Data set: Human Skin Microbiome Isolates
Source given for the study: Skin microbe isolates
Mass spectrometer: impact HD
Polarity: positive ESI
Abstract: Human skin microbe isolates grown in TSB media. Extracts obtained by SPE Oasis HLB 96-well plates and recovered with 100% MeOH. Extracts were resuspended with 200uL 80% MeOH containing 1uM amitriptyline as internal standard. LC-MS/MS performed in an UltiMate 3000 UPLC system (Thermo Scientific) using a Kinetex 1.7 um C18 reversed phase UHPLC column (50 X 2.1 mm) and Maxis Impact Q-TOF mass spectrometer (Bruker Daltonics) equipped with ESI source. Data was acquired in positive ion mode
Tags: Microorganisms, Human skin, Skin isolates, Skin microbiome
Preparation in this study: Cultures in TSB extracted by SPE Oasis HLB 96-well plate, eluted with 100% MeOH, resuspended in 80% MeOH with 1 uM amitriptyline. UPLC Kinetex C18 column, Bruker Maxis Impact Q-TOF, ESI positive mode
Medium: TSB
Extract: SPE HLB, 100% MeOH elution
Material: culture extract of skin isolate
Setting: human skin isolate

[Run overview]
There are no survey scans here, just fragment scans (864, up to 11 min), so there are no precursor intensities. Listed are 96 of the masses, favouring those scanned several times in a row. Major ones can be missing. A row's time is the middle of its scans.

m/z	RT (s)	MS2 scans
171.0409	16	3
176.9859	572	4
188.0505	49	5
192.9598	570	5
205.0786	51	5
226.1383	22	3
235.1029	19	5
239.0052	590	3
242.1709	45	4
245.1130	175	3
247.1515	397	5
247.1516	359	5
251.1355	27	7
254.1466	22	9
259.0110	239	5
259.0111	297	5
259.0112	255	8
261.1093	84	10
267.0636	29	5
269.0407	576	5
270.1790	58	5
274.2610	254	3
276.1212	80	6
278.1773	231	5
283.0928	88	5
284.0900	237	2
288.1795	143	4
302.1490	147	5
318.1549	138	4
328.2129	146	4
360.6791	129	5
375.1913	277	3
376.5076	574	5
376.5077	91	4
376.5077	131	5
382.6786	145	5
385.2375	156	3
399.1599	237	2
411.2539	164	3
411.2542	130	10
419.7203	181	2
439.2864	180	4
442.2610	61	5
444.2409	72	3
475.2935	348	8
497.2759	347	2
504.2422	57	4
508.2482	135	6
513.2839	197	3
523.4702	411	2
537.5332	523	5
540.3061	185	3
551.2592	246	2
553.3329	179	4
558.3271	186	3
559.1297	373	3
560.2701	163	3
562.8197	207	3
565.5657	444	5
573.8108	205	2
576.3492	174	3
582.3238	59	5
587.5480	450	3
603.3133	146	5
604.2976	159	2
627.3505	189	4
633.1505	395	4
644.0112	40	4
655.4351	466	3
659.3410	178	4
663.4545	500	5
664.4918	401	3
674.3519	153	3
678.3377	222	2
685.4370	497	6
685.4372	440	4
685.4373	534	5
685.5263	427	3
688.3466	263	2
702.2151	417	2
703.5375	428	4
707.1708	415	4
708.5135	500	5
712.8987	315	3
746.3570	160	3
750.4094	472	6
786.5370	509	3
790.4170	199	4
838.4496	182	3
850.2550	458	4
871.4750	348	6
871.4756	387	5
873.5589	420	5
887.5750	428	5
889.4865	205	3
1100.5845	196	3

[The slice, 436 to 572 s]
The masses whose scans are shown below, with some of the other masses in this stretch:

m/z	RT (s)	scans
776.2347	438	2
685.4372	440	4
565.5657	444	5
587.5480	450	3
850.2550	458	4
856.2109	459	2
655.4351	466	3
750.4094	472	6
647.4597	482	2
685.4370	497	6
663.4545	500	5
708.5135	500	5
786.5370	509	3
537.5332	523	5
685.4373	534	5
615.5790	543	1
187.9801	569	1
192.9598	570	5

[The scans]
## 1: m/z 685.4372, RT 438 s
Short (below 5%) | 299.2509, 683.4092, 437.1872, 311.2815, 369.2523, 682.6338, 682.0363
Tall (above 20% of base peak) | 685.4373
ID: Tentative composition C37H67O7P2+. This scan alone may not settle the call.

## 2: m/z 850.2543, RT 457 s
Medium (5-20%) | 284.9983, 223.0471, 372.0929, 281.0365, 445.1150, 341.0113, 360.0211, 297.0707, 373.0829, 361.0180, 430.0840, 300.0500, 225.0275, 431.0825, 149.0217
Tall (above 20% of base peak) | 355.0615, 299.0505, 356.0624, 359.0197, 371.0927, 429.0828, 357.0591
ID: Tentative composition C42H44NO18+. Another ion of the same compound would help confirm this.

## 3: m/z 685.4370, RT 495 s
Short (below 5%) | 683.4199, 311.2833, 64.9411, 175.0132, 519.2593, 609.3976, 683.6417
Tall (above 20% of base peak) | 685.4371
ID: Ion formula C42H63NaO4P+; adduct and structure open. Another ion of the same compound would help confirm this.

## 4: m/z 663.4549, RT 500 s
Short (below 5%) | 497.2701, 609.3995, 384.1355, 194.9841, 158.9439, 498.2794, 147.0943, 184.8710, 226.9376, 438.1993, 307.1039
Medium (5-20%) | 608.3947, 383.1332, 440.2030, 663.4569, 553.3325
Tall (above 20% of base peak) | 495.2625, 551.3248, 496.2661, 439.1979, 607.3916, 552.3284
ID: Ion formula C42H64O4P+; adduct and structure open. This scan alone may not settle the call.

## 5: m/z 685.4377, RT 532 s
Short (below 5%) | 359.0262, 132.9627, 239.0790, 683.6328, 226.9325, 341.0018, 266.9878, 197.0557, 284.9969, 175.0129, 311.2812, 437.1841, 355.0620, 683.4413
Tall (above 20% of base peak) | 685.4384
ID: Ion formula C42H63NaO4P+; adduct and structure open. Another ion of the same compound would help confirm this.

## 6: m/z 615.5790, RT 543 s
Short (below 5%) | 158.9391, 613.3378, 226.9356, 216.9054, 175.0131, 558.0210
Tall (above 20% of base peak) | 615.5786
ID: Reads as inorganic or metal-containing ion. This scan alone may not settle the call. (p = 0.78)

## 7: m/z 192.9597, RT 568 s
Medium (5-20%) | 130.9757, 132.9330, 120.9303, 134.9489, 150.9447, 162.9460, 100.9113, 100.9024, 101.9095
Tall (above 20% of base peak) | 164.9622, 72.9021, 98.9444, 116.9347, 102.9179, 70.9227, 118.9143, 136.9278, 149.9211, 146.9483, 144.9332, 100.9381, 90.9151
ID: Reads as inorganic or metal-containing ion. (p = 0.80)

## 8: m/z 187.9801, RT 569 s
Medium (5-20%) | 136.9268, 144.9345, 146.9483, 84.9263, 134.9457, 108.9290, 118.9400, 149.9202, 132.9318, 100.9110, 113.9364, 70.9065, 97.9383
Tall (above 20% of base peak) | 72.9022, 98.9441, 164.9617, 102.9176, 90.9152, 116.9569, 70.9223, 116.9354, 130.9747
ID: Reads as inorganic or metal-containing ion. (p = 0.80)

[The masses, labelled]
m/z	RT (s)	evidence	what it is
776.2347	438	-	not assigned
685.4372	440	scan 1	tentatively C37H67O7P2+
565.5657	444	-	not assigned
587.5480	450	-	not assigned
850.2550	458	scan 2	tentatively C42H44NO18+
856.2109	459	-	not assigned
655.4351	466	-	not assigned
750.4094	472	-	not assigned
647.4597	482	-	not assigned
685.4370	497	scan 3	probably C42H63NaO4P+
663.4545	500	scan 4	probably C42H64O4P+
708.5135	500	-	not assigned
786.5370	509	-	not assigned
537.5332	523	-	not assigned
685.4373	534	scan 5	probably C42H63NaO4P+
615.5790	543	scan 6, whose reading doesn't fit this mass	not assigned
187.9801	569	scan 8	probably an inorganic or metal-containing ion
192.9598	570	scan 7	probably an inorganic or metal-containing ion